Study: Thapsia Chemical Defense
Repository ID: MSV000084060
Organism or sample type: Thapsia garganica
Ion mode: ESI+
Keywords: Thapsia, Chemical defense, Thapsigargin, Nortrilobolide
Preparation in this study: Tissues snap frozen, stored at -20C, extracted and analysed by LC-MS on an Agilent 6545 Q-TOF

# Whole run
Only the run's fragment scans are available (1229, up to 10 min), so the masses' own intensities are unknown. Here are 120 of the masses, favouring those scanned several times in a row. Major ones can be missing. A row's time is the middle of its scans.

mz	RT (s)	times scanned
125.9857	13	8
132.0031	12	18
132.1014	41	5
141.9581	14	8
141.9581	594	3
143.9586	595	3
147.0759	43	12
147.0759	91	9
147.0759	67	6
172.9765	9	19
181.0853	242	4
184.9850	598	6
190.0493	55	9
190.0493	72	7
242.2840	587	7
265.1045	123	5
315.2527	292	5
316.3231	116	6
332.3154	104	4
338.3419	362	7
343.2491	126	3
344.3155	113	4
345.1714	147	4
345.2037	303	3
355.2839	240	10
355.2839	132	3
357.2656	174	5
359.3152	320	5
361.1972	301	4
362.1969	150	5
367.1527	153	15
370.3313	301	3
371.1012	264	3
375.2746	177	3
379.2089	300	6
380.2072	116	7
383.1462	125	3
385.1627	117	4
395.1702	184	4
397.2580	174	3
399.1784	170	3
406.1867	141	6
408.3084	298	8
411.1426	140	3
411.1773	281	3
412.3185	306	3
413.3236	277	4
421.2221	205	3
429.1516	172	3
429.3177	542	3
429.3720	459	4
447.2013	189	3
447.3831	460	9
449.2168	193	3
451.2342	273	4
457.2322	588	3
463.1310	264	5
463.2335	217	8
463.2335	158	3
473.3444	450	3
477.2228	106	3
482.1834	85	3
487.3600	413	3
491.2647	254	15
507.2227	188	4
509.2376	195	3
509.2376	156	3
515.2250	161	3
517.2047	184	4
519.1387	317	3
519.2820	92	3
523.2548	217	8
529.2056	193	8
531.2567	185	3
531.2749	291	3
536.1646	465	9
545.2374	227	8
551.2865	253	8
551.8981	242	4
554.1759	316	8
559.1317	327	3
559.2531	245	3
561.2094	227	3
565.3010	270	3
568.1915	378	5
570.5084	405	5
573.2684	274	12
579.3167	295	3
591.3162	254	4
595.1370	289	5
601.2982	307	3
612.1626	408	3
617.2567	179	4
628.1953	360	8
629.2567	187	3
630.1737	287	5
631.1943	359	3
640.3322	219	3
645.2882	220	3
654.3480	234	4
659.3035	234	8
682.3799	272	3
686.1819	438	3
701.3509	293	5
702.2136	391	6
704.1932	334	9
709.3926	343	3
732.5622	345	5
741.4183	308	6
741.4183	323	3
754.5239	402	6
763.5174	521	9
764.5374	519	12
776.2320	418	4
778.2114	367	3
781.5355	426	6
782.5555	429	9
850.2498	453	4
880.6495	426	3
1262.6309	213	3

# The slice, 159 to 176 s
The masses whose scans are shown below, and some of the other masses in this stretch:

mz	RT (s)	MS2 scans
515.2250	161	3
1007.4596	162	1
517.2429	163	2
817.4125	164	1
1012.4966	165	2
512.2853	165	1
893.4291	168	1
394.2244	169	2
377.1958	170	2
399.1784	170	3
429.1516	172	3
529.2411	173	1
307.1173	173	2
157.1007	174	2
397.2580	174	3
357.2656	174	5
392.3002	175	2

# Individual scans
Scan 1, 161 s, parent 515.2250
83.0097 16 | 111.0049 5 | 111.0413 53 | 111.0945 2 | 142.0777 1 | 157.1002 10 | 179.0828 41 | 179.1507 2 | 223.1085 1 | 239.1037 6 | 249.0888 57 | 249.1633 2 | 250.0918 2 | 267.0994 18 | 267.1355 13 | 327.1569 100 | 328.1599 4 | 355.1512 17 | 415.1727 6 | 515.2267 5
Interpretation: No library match. Candidate ion formulas, none certain: C26H36NaO9+, score 0.30. Small ions: 157.1002 C12H13+.

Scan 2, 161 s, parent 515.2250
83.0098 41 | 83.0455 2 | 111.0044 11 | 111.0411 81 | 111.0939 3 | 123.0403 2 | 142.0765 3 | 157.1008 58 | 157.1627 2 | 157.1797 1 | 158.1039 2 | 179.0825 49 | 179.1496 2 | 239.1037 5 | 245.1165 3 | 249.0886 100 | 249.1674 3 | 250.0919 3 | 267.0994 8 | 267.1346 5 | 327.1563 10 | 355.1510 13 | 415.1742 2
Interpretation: Tentative composition C26H36NaO9+. This ion alone may not settle the call.
Fragment ions:
m/z 83.0098 C2H4NaO2+
m/z 111.0044 C3H4NaO3+
m/z 111.0411 C4H8NaO2+
m/z 157.1008 C12H13+
m/z 239.1037 C14H16NaO2+
m/z 267.1346 C16H20NaO2+

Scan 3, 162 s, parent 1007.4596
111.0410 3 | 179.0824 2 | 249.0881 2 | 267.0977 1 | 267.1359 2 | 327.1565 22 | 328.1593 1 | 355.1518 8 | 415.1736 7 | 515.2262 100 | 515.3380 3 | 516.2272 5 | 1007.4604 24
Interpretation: Tentative composition C52H72NaO18+.

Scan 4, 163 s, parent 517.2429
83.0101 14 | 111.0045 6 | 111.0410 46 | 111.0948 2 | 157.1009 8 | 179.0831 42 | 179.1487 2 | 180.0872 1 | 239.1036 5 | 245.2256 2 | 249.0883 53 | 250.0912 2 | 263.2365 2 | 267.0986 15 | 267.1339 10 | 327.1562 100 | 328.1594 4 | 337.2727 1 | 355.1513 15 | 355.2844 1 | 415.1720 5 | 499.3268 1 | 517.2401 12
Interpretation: Tentative composition C28H37O9+. A better scan would help confirm this. Some main peaks are unassigned, so the spectrum may be mixed.

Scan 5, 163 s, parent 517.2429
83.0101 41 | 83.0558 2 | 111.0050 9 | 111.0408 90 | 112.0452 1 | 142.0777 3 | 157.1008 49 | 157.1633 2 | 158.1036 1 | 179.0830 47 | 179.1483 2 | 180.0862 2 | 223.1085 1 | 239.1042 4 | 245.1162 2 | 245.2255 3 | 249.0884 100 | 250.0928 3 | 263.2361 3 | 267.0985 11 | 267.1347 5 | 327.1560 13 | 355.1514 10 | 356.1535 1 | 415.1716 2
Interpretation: Tentative composition C26H38NaO9+. This ion alone may not settle the call.
Fragment ions:
m/z 83.0101 C2H4NaO2+
m/z 111.0050 C3H4NaO3+
m/z 111.0408 C4H8NaO2+
m/z 157.1008 C12H13+
m/z 267.0985 C15H16NaO3+
m/z 267.1347 C16H20NaO2+
m/z 355.1514 C19H24NaO5+

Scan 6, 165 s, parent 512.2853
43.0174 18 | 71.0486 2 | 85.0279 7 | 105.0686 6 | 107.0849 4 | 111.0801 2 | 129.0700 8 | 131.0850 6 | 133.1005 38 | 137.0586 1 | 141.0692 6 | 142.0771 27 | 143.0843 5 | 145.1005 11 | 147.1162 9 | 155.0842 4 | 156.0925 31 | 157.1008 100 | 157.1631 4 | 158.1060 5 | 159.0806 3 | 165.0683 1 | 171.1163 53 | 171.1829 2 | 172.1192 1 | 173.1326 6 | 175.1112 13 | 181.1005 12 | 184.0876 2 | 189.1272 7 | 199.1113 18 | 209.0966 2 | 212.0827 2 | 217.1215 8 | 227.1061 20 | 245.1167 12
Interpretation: Likely formula C26H38O9 ([M+NH4]+, ion C26H42NO9+).
Fragment ions:
m/z 43.0174 C2H3O+
m/z 85.0279 C4H5O2+
m/z 105.0686 C8H9+
m/z 129.0700 C10H9+
m/z 131.0850 C10H11+
m/z 133.1005 C10H13+
m/z 141.0692 C11H9+
m/z 142.0771 C11H10+•
m/z 143.0843 C11H11+
m/z 145.1005 C11H13+
m/z 147.1162 C11H15+
m/z 155.0842 C12H11+
m/z 156.0925 C12H12+•
m/z 157.1008 C12H13+
m/z 171.1163 C13H15+
m/z 173.1326 C13H17+
m/z 175.1112 C12H15O+
m/z 181.1005 C14H13+
m/z 189.1272 C13H17O+
m/z 199.1113 C14H15O+
m/z 217.1215 C14H17O2+
m/z 227.1061 C15H15O2+
m/z 245.1167 C15H17O3+

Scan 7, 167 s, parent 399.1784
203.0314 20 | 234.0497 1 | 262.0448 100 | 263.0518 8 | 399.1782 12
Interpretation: Tentative composition C21H28NaO6+.
Fragment ions:
m/z 203.0314 C9H8NaO4+
m/z 263.0518 C11H12NaO6+
m/z 399.1782 C21H28NaO6+ (precursor)

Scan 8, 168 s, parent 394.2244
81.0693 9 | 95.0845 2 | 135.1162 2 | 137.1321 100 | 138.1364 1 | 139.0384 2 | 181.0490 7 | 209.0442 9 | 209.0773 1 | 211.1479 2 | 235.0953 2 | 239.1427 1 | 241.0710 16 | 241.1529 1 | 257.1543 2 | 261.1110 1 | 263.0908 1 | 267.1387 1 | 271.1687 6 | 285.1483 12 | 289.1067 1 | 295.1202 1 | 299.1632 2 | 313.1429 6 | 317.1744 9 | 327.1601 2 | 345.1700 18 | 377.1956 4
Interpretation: Tentative composition C21H32NO6+.
Fragment ions:
m/z 81.0693 C6H9+
m/z 137.1321 C10H17+
m/z 181.0490 C9H9O4+
m/z 209.0442 C10H9O5+
m/z 241.0710 C11H13O6+
m/z 271.1687 C18H23O2+
m/z 285.1483 C18H21O3+
m/z 313.1429 C19H21O4+
m/z 317.1744 C19H25O4+ loss of C2H7NO2
m/z 345.1700 C20H25O5+
m/z 377.1956 C21H29O6+ loss of NH3

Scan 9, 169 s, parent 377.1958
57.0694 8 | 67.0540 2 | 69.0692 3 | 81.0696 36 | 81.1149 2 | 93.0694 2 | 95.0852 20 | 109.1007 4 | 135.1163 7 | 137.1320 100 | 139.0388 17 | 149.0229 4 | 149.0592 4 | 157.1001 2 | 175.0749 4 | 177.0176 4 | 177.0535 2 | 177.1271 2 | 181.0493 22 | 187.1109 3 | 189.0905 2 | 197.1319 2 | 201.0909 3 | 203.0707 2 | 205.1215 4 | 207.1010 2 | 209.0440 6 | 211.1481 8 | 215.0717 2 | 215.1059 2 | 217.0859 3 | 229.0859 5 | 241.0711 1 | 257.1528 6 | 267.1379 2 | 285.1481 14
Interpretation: Tentative composition C21H29O6+.
Fragment ions:
m/z 57.0694 C4H9+
m/z 81.0696 C6H9+
m/z 95.0852 C7H11+
m/z 135.1163 C10H15+
m/z 137.1320 C10H17+
m/z 139.0388 C7H7O3+
m/z 177.0176 C9H5O4+
m/z 181.0493 C9H9O4+
m/z 209.0440 C10H9O5+
m/z 211.1481 C16H19+
m/z 229.0859 C14H13O3+
m/z 257.1528 C17H21O2+
m/z 285.1481 C18H21O3+ loss of C3H8O3

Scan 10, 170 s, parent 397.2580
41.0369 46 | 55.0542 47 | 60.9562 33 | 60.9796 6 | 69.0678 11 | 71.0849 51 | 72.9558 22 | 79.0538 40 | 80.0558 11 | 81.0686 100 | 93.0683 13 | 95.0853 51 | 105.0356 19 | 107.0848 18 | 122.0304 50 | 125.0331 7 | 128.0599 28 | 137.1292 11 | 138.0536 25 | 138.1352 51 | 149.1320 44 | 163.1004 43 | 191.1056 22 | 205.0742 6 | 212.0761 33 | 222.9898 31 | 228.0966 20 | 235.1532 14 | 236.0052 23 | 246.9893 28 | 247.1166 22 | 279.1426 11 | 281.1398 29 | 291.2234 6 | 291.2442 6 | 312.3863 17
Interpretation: Tentative composition C22H37O6+. Some main peaks are unassigned, so the spectrum may be mixed.

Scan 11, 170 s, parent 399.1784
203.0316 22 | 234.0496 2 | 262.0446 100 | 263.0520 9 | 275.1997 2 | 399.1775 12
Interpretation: Tentative composition C21H28NaO6+.
Fragment ions:
m/z 203.0316 C9H8NaO4+
m/z 263.0520 C11H12NaO6+
m/z 399.1775 C21H28NaO6+ (precursor)

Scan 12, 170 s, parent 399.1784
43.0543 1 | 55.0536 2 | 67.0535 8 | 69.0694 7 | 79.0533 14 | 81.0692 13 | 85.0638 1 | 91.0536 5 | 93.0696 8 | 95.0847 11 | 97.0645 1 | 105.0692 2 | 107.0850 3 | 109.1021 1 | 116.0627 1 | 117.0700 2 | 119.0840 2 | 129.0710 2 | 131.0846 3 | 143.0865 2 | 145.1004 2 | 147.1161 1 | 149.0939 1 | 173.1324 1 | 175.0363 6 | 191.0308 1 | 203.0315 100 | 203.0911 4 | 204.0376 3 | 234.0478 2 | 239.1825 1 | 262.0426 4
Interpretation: Tentative composition C23H27O6+. Some main peaks are unassigned, so the spectrum may be mixed.

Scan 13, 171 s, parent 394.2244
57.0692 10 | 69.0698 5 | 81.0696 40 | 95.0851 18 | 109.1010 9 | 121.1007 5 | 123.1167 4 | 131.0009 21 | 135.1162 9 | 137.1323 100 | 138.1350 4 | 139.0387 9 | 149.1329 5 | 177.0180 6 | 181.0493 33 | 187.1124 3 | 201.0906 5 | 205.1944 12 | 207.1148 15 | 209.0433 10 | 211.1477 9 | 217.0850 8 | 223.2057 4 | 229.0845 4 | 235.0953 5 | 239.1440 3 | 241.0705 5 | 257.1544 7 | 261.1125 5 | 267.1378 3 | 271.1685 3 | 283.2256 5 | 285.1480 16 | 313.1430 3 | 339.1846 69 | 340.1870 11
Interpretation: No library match. No formula scored well. Small ions: 137.1323 C10H17+, 135.1162 C10H15+, 121.1007 C9H13+, 109.1010 C8H13+, 95.0851 C7H11+, 81.0696 C6H9+, 69.0698 C5H9+, 57.0692 C4H9+.

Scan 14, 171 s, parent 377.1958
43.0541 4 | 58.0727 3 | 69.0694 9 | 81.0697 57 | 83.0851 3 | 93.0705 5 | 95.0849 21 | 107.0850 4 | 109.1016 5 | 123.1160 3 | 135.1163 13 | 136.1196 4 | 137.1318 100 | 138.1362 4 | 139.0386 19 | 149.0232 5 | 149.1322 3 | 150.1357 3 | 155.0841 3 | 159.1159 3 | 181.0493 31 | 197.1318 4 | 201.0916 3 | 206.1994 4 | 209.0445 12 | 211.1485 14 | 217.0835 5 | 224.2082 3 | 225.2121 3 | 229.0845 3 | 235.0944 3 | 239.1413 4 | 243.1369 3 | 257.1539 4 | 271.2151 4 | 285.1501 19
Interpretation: Tentative composition C21H29O6+.
Fragment ions:
m/z 69.0694 C5H9+
m/z 81.0697 C6H9+
m/z 93.0705 C7H9+
m/z 95.0849 C7H11+
m/z 109.1016 C8H13+
m/z 135.1163 C10H15+
m/z 137.1318 C10H17+
m/z 139.0386 C7H7O3+
m/z 149.0232 C8H5O3+
m/z 181.0493 C9H9O4+
m/z 197.1318 C15H17+
m/z 209.0445 C10H9O5+
m/z 211.1485 C16H19+
m/z 239.1413 C17H19O+

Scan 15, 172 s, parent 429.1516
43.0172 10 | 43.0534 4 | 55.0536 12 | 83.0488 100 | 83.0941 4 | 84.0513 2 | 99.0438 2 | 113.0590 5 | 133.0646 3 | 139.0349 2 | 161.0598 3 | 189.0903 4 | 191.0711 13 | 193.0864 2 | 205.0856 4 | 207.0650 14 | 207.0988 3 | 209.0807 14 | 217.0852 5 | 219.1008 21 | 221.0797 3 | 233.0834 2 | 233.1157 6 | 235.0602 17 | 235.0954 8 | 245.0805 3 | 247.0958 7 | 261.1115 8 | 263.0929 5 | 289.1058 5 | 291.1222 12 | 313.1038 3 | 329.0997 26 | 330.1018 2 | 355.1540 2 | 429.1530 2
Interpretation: Likely formula C21H26O8 ([M+Na]+, ion C21H26NaO8+).
Fragment ions:
m/z 43.0172 C2H3O+
m/z 43.0534 C3H7+
m/z 55.0536 C4H7+
m/z 83.0488 C5H7O+
m/z 113.0590 C6H9O2+
m/z 189.0903 C12H13O2+
m/z 205.0856 C12H13O3+
m/z 207.0650 C11H11O4+
m/z 209.0807 C11H13O4+
m/z 217.0852 C13H13O3+
m/z 219.1008 C13H15O3+
m/z 235.0602 C12H11O5+
m/z 235.0954 C13H15O4+
m/z 247.0958 C14H15O4+
m/z 261.1115 C15H17O4+
m/z 291.1222 C16H19O5+
m/z 429.1530 C21H26NaO8+ (precursor)

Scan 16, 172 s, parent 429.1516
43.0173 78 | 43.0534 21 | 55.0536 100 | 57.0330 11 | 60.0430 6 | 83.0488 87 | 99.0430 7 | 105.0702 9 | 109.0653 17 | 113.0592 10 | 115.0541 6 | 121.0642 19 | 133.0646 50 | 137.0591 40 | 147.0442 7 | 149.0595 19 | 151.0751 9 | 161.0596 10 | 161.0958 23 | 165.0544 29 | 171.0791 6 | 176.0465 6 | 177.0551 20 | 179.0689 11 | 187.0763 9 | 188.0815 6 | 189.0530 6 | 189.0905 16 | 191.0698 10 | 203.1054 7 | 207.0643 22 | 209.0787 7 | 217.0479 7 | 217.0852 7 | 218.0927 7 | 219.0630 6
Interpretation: Likely formula C21H26O8 ([M+Na]+, ion C21H26NaO8+). A better scan would help confirm this.
Fragment ions:
m/z 43.0173 C2H3O+
m/z 43.0534 C3H7+
m/z 55.0536 C4H7+
m/z 57.0330 C3H5O+
m/z 83.0488 C5H7O+
m/z 99.0430 C5H7O2+
m/z 105.0702 C8H9+
m/z 109.0653 C7H9O+
m/z 113.0592 C6H9O2+
m/z 115.0541 C9H7+
m/z 121.0642 C8H9O+
m/z 133.0646 C9H9O+
m/z 137.0591 C8H9O2+
m/z 147.0442 C9H7O2+
m/z 149.0595 C9H9O2+
m/z 151.0751 C9H11O2+
m/z 161.0596 C10H9O2+
m/z 161.0958 C11H13O+
m/z 165.0544 C9H9O3+
m/z 171.0791 C12H11O+
m/z 177.0551 C10H9O3+
m/z 179.0689 C10H11O3+
m/z 189.0905 C12H13O2+
m/z 191.0698 C11H11O3+
m/z 203.1054 C13H15O2+
m/z 207.0643 C11H11O4+
m/z 217.0852 C13H13O3+

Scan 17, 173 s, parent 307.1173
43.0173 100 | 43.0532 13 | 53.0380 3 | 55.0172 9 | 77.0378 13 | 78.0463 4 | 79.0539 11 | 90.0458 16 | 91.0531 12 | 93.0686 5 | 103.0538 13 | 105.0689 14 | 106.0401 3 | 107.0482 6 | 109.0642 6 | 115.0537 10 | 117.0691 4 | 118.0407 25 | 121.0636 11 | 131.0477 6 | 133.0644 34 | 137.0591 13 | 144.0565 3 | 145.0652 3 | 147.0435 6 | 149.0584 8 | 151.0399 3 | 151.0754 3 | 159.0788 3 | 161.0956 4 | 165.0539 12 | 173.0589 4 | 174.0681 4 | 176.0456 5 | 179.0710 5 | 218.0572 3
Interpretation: The ion is C16H19O6+. A better scan would help confirm this.
Fragment ions:
m/z 43.0173 C2H3O+
m/z 43.0532 C3H7+
m/z 55.0172 C3H3O+
m/z 77.0378 C6H5+
m/z 79.0539 C6H7+
m/z 90.0458 C7H6+•
m/z 91.0531 C7H7+
m/z 93.0686 C7H9+
m/z 103.0538 C8H7+
m/z 105.0689 C8H9+
m/z 107.0482 C7H7O+
m/z 109.0642 C7H9O+
m/z 115.0537 C9H7+
m/z 117.0691 C9H9+
m/z 118.0407 C8H6O+•
m/z 121.0636 C8H9O+
m/z 131.0477 C9H7O+
m/z 133.0644 C9H9O+
m/z 137.0591 C8H9O2+
m/z 147.0435 C9H7O2+
m/z 149.0584 C9H9O2+
m/z 161.0956 C11H13O+
m/z 165.0539 C9H9O3+
m/z 179.0710 C10H11O3+

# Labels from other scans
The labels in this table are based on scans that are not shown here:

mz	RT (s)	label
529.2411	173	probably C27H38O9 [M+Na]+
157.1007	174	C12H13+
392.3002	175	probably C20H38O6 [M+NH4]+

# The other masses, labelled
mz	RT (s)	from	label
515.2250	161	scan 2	tentatively C26H36NaO9+
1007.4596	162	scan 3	tentatively C52H72NaO18+
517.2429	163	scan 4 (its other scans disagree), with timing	tentatively C28H37O9+ (the spectrum may be mixed), though it may just be [M+Na]+ of the molecule that gives 512.2853 (C26H38O9)
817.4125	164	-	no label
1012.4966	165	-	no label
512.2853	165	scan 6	probably C26H38O9 [M+NH4]+
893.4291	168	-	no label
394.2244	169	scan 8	tentatively C21H32NO6+
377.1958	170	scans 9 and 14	tentatively C21H29O6+
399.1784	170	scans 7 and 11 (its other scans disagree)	tentatively C21H28NaO6+
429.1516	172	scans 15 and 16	probably C21H26O8 [M+Na]+
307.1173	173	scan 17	probably C16H19O6+
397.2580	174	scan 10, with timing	tentatively C22H37O6+ (the spectrum may be mixed), though it may just be [M+Na]+ of the molecule that gives 392.3002 (C20H38O6)
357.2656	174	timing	probably [M+H-H2O]+ of the molecule that gives 392.3002 (C20H38O6)

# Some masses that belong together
- At 175 s, 2 masses probably come from one molecule, C20H38O6: 392.3002 [M+NH4]+ and 357.2656 [M+H-H2O]+.